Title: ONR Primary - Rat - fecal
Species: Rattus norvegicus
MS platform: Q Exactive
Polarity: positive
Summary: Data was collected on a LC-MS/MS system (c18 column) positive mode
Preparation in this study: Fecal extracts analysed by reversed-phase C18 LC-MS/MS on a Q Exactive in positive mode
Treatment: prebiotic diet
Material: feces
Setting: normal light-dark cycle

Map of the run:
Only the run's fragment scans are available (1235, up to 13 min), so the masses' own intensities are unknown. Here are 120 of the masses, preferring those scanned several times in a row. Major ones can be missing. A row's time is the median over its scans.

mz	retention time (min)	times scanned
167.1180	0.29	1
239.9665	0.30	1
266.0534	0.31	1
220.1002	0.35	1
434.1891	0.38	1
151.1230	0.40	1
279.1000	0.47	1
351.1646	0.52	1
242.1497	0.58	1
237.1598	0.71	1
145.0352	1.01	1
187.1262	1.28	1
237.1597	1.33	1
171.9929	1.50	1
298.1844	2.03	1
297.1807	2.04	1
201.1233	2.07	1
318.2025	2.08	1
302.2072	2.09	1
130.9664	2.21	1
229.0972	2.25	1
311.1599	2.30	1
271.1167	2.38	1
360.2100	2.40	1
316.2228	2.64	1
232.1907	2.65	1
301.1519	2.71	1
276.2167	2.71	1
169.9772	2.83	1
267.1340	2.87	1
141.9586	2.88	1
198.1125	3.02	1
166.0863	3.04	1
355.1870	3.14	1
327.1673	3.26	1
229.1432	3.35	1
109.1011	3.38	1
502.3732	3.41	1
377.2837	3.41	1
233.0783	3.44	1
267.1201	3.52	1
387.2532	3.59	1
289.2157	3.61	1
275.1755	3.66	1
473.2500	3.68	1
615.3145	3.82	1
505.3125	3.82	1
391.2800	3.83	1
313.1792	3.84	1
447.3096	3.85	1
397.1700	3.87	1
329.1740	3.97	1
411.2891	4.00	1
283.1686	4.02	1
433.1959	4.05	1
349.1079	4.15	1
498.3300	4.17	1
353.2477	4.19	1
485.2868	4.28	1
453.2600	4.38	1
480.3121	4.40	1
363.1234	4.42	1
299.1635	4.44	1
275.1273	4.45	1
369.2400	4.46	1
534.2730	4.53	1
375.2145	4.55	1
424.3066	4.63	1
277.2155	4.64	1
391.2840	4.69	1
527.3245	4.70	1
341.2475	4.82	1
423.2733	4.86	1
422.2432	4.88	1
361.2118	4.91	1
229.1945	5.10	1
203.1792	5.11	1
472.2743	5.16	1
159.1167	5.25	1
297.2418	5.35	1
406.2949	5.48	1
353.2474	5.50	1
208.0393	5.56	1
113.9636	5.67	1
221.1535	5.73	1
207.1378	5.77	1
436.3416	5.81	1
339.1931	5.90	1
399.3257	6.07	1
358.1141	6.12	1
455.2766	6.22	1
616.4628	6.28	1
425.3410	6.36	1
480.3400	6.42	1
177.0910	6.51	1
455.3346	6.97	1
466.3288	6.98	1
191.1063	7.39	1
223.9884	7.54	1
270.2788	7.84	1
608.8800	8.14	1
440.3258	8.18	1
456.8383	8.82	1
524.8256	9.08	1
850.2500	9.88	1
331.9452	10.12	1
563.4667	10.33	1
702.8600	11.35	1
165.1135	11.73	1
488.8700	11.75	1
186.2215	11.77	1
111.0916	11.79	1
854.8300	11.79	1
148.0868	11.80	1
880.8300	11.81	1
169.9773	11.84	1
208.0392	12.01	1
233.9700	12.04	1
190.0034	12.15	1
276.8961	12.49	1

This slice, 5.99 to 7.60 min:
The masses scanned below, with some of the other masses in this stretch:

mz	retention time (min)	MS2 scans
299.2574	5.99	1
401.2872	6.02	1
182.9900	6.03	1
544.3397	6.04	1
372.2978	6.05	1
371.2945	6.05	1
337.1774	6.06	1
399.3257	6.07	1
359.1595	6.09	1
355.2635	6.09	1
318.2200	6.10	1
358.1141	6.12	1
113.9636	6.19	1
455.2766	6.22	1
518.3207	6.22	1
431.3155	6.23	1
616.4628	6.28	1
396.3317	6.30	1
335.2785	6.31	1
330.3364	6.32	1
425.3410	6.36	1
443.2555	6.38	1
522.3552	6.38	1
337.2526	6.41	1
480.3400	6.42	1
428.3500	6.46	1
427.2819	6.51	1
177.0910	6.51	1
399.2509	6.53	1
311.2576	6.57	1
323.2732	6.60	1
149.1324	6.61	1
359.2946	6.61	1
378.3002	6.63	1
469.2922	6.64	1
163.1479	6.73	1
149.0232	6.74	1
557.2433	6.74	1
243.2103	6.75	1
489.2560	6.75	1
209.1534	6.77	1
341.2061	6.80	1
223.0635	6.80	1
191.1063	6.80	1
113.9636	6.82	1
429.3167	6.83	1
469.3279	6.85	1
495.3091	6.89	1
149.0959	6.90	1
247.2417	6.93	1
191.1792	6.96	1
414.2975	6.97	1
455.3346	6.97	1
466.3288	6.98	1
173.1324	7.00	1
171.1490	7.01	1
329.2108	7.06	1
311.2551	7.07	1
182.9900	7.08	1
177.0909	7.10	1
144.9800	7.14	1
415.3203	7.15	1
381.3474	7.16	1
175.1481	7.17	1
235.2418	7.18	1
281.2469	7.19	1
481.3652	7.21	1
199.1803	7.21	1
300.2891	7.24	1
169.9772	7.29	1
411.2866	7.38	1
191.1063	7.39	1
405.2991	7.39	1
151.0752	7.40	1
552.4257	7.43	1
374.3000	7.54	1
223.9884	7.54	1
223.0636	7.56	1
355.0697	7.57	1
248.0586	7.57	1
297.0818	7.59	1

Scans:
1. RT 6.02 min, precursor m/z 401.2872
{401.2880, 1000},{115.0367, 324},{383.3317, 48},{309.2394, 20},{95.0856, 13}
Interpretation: C20H42NaO6+; most likely C20H42O6 as [M+Na]+. No structure assigned. Confidence 0.85.
Assigned peaks: 401.2880 precursor; 309.2394 C17H34NaO3+ (C3H8O3 lost); 115.0367 C3H8NaO3+; 95.0856 C7H11+

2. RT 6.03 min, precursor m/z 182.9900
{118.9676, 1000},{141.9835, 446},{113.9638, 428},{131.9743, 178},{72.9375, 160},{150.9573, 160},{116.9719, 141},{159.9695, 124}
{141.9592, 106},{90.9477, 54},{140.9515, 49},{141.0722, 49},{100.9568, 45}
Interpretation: Reads as inorganic or metal-containing ion. Confidence 0.80.

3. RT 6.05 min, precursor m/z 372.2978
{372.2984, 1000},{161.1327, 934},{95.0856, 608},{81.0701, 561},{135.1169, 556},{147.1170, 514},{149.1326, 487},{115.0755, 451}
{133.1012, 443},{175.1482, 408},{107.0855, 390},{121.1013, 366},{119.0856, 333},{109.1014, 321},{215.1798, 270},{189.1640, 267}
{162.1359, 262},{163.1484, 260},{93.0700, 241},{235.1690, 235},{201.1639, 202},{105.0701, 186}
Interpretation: Tentative composition C25H39O2+. What was isolated is the M+1 isotope of that ion. Confidence 0.67.

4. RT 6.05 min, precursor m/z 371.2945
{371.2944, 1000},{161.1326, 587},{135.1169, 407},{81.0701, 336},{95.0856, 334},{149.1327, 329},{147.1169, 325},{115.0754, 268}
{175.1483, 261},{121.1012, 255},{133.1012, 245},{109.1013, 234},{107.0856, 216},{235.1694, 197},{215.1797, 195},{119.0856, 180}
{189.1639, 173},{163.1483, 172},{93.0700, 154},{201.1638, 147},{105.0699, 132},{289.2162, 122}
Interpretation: [M+H-2H2O]+ of C25H42O4; probably Methyl Deoxycholate, COC(=O)CCC(C)C1CCC2C3CCC4CC(O)CCC4(C)C3CC(O)C12C or a near isomer. Confidence 0.84. Likely class: Steroids and steroid derivatives.
Assigned peaks: 371.2944 precursor; 289.2162 C19H29O2+ (C6H10 lost); 235.1694 C15H23O2+; 215.1797 C16H23+; 201.1638 C15H21+; 189.1639 C14H21+; 175.1483 C13H19+; 163.1483 C12H19+; 161.1326 C12H17+; 149.1327 C11H17+; 147.1169 C11H15+; 135.1169 C10H15+; 133.1012 C10H13+; 121.1012 C9H13+; 119.0856 C9H11+; 115.0754 C6H11O2+; 109.1013 C8H13+; 107.0856 C8H11+; 105.0699 C8H9+; 95.0856 C7H11+; 93.0700 C7H9+; 81.0701 C6H9+
Ranked candidates: Methyl Deoxycholate, COC(=O)CCC(C)C1CCC2C3CCC4CC(O)CCC4(C)C3CC(O)C12C as [M+H-2H2O]+ 27%; COC(=O)CCC(C)C1CCC2C3C(O)CC4CC(O)CCC4(C)C3CCC12C as [M+H-2H2O]+ 6%; COC(=O)CCC(C)C1CCC2C3CCC4C=CCCC4(C)C3CC(O)C12C as [M+H-H2O]+ 5%; COC(=O)CCC(C)C1CCC2C3CCC4CC(O)CCC4(C)C3C(O)CC12C as [M+H-2H2O]+ 5%; CC(CCC(=O)O)C1(C)CCC2C3C(O)CC4CC(O)CCC4(C)C3CCC21C as [M+H-2H2O]+ 3%; other 54%

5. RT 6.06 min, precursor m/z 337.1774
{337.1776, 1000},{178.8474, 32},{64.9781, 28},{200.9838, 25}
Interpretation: Tentative composition C18H21N6O+. This scan alone may not settle the call.

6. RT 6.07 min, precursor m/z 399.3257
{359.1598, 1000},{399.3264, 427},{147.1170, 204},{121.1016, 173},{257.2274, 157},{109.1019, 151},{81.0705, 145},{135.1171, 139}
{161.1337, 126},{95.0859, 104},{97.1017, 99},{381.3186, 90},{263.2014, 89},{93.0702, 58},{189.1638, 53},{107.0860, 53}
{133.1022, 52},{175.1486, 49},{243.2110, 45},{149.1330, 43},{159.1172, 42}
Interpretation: Ion formula C27H43O2+; adduct and structure open. This scan alone may not settle the call.

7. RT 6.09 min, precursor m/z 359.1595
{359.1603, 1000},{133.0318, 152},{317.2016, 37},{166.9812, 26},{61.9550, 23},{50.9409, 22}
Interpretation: Tentative composition C18H20N6NaO+. This ion alone may not settle the call.

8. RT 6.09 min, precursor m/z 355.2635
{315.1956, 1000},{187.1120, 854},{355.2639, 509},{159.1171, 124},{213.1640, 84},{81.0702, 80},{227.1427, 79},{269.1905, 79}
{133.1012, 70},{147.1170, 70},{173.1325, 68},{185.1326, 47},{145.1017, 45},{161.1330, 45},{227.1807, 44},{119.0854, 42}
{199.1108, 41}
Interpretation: Tentative composition C24H35O2+. This scan alone may not settle the call.

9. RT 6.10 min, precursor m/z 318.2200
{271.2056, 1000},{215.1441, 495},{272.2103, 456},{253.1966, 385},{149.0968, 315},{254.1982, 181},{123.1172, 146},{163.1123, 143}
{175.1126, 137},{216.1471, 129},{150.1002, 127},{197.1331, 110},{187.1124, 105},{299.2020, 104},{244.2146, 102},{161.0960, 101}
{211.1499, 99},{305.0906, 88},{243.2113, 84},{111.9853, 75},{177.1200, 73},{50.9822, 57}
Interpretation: Low-mass fragments fit 163.1123 C11H15O+, 149.0968 C10H13O+, 123.1172 C9H15+.

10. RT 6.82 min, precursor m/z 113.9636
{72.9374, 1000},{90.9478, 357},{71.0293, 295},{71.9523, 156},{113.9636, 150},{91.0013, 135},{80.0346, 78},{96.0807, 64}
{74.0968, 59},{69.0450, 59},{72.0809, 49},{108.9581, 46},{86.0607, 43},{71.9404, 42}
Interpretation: Probably not a sample metabolite as such: iron adduct ion, FeC2H4NO+. Confidence 0.97.

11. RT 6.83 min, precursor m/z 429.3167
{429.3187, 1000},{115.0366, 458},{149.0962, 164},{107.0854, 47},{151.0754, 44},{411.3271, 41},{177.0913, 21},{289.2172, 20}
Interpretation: Tentative composition C22H46NaO6+. This scan alone may not settle the call. Confidence 0.89.
Assigned peaks: 429.3187 precursor; 151.0754 C9H11O2+; 149.0962 C10H13O+; 115.0366 C3H8NaO3+; 107.0854 C8H11+

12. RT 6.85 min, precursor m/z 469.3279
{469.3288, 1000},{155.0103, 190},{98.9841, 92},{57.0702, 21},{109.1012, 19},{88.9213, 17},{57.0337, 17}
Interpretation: Low-mass fragments fit 109.1012 C8H13+, 57.0702 C4H9+, 57.0337 C3H5O+. Formula candidates: C23H50O7P+ 0.38.

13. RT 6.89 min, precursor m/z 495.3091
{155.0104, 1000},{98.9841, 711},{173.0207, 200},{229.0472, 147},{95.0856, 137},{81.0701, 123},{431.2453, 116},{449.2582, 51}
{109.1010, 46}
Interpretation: C24H48O8P+; most likely C24H47O8P as [M+H]+. No structure assigned. Confidence 0.99. Likely class: Glycerophospholipids.
Assigned peaks: 229.0472 C6H14O7P+; 173.0207 C3H10O6P+; 155.0104 C3H8O5P+; 109.1010 C8H13+; 98.9841 H4O4P+; 95.0856 C7H11+; 81.0701 C6H9+

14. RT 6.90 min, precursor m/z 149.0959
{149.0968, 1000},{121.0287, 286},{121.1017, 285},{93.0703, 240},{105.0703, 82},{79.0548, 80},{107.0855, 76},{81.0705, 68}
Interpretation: Ion formula C10H13O+; adduct and structure open. Confidence 1.00.
Assigned peaks: 149.0968 precursor; 121.1017 C9H13+ (CO lost); 107.0855 C8H11+ (C2H2O lost); 105.0703 C8H9+ (C2H4O lost); 93.0703 C7H9+ (C3H4O lost); 81.0705 C6H9+ (C4H4O lost); 79.0548 C6H7+ (C4H6O lost)
Ranked candidates for C10H12O [M+H]+: Mesitaldehyde, Cc1cc(C)c(C=O)c(C)c1 9%; Cuminaldehyde, CC(C)c1ccc(C=O)cc1 3%; 2,4,5-trimethylbenzaldehyde, Cc1cc(C)c(C=O)cc1C 3%; other 85%

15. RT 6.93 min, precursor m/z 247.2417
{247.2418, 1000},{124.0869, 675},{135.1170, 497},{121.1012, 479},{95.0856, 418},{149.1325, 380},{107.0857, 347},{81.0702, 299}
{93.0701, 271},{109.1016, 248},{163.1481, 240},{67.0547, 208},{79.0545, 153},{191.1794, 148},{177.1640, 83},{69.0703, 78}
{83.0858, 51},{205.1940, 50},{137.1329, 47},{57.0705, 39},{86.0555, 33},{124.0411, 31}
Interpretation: Ion formula C18H31+; adduct and structure open. Confidence 1.00.
Assigned peaks: 247.2418 precursor; 191.1794 C14H23+ (C4H8 lost); 177.1640 C13H21+ (C5H10 lost); 163.1481 C12H19+ (C6H12 lost); 149.1325 C11H17+ (C7H14 lost); 137.1329 C10H17+; 135.1170 C10H15+; 121.1012 C9H13+; 109.1016 C8H13+; 107.0857 C8H11+; 95.0856 C7H11+; 93.0701 C7H9+; 83.0858 C6H11+; 81.0702 C6H9+; 79.0545 C6H7+; 69.0703 C5H9+; 67.0547 C5H7+; 57.0705 C4H9+

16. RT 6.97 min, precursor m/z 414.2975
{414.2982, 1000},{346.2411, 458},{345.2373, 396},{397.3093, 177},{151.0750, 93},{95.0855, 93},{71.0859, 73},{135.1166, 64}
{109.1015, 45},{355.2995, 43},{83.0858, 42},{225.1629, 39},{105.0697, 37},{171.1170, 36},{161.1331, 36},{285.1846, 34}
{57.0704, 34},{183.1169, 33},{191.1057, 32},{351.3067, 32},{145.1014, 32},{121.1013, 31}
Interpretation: Ion formula C24H41NNaO3+; adduct and structure open. This ion alone may not settle the call.

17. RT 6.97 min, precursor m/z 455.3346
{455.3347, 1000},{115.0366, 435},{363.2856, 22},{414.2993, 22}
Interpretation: Ion formula C24H48NaO6+; adduct and structure open. This scan alone may not settle the call. Confidence 0.96.
Assigned peaks: 455.3347 precursor; 115.0366 C3H8NaO3+

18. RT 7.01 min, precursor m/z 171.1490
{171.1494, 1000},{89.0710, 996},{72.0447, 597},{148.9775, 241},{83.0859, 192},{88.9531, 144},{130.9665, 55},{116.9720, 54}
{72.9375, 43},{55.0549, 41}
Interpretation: Tentatively 3-Cyclohexyl-1,1-dimethylurea, CN(C)C(=O)NC1CCCCC1 (C9H18N2O, [M+H]+). Confidence 0.58.
Assigned peaks: 171.1494 precursor; 89.0710 C3H9N2O+ (C6H10 lost); 83.0859 C6H11+ (C3H8N2O lost); 72.0447 C3H6NO+ (C6H13N lost); 55.0549 C4H7+
Ranked candidates for C9H18N2O [M+H]+: 3-Cyclohexyl-1,1-dimethylurea, CN(C)C(=O)NC1CCCCC1 58%; other 42%

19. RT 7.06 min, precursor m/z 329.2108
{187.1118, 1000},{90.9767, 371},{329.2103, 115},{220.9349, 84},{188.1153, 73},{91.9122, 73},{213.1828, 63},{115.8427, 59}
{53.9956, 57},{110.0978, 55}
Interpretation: C21H29O3+; most likely C21H28O3 as [M+H]+. No structure assigned. Confidence 0.89. Likely class: Prenol lipids. This scan alone may not settle the call.
Assigned peaks: 329.2103 precursor; 187.1118 C13H15O+
Ranked candidates for C21H28O3 [M+H]+: methyl 7-oxodehydroabietate, COC(=O)C1(C)CCCC2(C)c3ccc(C(C)C)cc3C(=O)CC12 44%; COC(=O)C1(C)CCCC2(C)c3cc(O)c(C(C)C)cc3C=CC12 9%; C=C(C)c1cc(O)cc2c1CCC1C(C)(C(=O)OC)CCCC21C 8%; other 39%

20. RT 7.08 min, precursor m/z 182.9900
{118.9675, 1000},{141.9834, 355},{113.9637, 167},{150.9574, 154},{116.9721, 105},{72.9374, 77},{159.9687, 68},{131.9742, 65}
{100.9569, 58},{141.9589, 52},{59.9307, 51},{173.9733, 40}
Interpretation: Reads as inorganic or metal-containing ion. Confidence 0.80.

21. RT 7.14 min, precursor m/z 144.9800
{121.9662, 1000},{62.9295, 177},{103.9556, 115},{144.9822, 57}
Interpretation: Reads as inorganic or metal-containing ion. This scan alone may not settle the call. Confidence 0.78.

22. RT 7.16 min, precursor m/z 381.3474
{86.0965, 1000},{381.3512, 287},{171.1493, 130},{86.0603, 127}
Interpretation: Tentative composition C23H45N2O2+. Confidence 0.89.
Assigned peaks: 381.3512 precursor; 171.1493 C9H19N2O+; 86.0965 C5H12N+; 86.0603 C4H8NO+

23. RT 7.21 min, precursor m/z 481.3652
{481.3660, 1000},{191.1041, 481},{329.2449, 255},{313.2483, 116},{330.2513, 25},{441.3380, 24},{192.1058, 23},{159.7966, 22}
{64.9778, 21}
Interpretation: C30H50NaO3+; most likely C30H50O3 as [M+Na]+. No structure assigned. Confidence 0.70.
Assigned peaks: 481.3660 precursor; 329.2449 C20H34NaO2+; 191.1041 C10H16NaO2+

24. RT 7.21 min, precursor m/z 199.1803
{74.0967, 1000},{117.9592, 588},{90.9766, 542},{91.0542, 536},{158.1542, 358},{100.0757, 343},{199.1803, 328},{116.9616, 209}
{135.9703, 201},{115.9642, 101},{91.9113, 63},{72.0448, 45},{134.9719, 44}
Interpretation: Tentative composition C11H23N2O+. Confidence 0.61.
Assigned peaks: 199.1803 precursor; 158.1542 C9H20NO+ (C2H3N lost); 100.0757 C5H10NO+ (C6H13N lost); 91.0542 C7H7+; 74.0967 C4H12N+; 72.0448 C3H6NO+

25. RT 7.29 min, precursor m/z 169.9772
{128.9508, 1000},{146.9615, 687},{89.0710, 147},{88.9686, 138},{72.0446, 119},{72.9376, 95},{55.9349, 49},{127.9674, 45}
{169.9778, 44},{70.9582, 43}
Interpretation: Reads as inorganic or metal-containing ion. Confidence 0.80.

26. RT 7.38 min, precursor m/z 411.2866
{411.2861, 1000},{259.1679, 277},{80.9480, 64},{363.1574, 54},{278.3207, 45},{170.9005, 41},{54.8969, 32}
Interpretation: Tentative composition C25H40NaO3+. This scan alone may not settle the call. Confidence 0.78.
Assigned peaks: 411.2861 precursor; 259.1679 C15H24NaO2+

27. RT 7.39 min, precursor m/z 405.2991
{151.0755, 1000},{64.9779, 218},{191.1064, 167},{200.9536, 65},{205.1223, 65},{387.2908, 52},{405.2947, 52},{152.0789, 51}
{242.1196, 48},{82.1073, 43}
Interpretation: Ion formula C25H41O4+; adduct and structure open. This scan alone may not settle the call. Confidence 0.90.
Assigned peaks: 387.2908 C25H39O3+ (H2O lost); 205.1223 C13H17O2+; 191.1064 C12H15O2+; 151.0755 C9H11O2+
Ranked candidates for C25H40O4 [M+H]+: 11'-Carboxy-gamma-chromanol, Cc1c(O)cc2c(c1C)OC(C)(CCCC(C)CCCC(C)CCC(=O)O)CC2 17%; other 83%

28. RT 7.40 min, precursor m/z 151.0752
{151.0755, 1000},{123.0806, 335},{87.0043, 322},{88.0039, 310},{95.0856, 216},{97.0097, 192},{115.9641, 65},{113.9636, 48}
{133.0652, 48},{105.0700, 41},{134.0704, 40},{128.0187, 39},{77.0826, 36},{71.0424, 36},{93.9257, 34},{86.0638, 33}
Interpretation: Ion formula C9H11O2+; adduct and structure open. This scan alone may not settle the call.

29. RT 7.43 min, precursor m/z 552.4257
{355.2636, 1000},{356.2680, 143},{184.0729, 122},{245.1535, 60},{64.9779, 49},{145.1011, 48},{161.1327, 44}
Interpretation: Ion formula C32H58NO6+; adduct and structure open. This scan alone may not settle the call. Much of the strong signal is not assigned to this ion.

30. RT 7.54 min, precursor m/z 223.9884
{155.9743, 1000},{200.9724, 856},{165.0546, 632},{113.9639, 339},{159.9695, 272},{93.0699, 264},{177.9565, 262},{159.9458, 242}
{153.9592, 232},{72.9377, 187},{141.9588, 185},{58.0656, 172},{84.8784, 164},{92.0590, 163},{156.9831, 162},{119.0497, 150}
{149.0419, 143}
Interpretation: Reads as inorganic or metal-containing ion. Confidence 0.65.

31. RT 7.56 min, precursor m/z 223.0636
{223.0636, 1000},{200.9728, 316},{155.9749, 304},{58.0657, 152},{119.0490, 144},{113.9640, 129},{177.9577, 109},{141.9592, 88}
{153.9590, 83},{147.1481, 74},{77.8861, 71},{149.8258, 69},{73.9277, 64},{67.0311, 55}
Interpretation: Reads as inorganic or metal-containing ion. Confidence 0.80.

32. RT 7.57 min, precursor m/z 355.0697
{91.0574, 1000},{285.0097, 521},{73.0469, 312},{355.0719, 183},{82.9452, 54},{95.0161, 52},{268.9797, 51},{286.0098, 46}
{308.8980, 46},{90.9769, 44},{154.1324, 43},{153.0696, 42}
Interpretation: Reads as siloxane background ion. Confidence 0.95.

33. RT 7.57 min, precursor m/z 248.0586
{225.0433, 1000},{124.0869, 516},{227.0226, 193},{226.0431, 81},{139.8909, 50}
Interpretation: Reads as siloxane background ion. Confidence 0.95.

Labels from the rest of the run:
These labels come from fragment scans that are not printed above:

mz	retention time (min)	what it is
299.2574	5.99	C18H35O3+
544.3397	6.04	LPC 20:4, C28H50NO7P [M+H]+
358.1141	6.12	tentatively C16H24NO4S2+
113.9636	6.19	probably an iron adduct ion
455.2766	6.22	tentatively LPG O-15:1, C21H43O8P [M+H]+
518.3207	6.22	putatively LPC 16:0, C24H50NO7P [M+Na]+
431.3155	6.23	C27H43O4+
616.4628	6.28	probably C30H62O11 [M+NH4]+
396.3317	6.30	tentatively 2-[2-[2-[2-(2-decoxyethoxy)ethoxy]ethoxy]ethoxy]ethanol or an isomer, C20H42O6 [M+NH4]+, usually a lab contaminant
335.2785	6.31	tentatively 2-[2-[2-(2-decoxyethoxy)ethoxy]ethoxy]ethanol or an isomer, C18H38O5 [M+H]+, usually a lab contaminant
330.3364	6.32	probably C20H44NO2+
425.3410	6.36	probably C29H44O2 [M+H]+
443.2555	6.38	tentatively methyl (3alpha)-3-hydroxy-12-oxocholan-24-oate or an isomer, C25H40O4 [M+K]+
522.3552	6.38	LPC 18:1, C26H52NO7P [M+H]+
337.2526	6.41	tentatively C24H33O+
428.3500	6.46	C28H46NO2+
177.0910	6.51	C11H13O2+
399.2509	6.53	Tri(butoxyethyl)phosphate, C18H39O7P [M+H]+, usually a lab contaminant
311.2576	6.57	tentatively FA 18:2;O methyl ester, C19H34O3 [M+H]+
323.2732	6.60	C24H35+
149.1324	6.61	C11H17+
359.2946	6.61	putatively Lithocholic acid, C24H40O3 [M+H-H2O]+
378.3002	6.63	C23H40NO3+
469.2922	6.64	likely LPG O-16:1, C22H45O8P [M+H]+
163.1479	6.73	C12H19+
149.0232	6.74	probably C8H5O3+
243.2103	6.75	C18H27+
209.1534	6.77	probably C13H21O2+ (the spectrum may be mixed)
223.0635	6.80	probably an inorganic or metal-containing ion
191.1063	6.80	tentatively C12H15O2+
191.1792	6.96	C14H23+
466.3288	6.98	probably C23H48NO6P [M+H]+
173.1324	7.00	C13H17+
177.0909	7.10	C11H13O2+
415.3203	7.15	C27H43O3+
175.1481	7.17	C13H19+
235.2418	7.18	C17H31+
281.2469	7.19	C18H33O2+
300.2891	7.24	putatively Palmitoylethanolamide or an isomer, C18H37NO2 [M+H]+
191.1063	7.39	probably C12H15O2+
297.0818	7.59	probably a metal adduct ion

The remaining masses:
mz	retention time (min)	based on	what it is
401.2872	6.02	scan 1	probably C20H42O6 [M+Na]+
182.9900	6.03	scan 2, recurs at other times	probably an inorganic or metal-containing ion (perhaps background, or a peak's tail)
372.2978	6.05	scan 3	perhaps an isotope peak of C25H39O2+
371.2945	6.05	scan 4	likely Methyl Deoxycholate or an isomer, C25H42O4 [M+H-2H2O]+
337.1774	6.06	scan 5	tentatively C18H21N6O+
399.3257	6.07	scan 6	probably C27H43O2+
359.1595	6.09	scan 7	tentatively C18H20N6NaO+
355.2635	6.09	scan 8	tentatively C24H35O2+
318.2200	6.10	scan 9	unassigned
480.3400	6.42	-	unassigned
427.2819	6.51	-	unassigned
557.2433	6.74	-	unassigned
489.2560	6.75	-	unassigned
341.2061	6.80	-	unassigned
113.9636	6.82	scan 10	probably an iron adduct ion
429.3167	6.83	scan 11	tentatively C22H46NaO6+
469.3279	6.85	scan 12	unassigned
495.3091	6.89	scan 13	probably C24H47O8P [M+H]+
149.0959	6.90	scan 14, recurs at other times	C10H13O+ (perhaps background, or a peak's tail)
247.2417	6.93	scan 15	C18H31+
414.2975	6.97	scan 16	probably C24H41NNaO3+
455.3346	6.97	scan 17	probably C24H48NaO6+
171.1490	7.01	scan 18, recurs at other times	tentatively 3-Cyclohexyl-1,1-dimethylurea, C9H18N2O [M+H]+ (perhaps background, or a peak's tail)
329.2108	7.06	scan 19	probably C21H28O3 [M+H]+
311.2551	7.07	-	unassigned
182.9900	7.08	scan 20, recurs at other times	probably an inorganic or metal-containing ion (perhaps background, or a peak's tail)
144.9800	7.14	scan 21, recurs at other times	probably an inorganic or metal-containing ion (perhaps background, or a peak's tail)
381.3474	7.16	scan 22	tentatively C23H45N2O2+
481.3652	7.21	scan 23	probably C30H50O3 [M+Na]+
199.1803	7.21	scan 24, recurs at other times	tentatively C11H23N2O+ (perhaps background, or a peak's tail)
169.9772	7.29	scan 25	probably an inorganic or metal-containing ion
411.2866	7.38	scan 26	tentatively C25H40NaO3+
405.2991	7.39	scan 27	probably C25H41O4+
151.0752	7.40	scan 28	probably C9H11O2+
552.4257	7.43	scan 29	probably C32H58NO6+ (the spectrum may be mixed)
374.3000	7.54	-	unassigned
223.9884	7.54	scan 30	probably an inorganic or metal-containing ion
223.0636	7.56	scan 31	probably an inorganic or metal-containing ion
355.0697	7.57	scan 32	probably a siloxane background ion
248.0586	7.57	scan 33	probably a siloxane background ion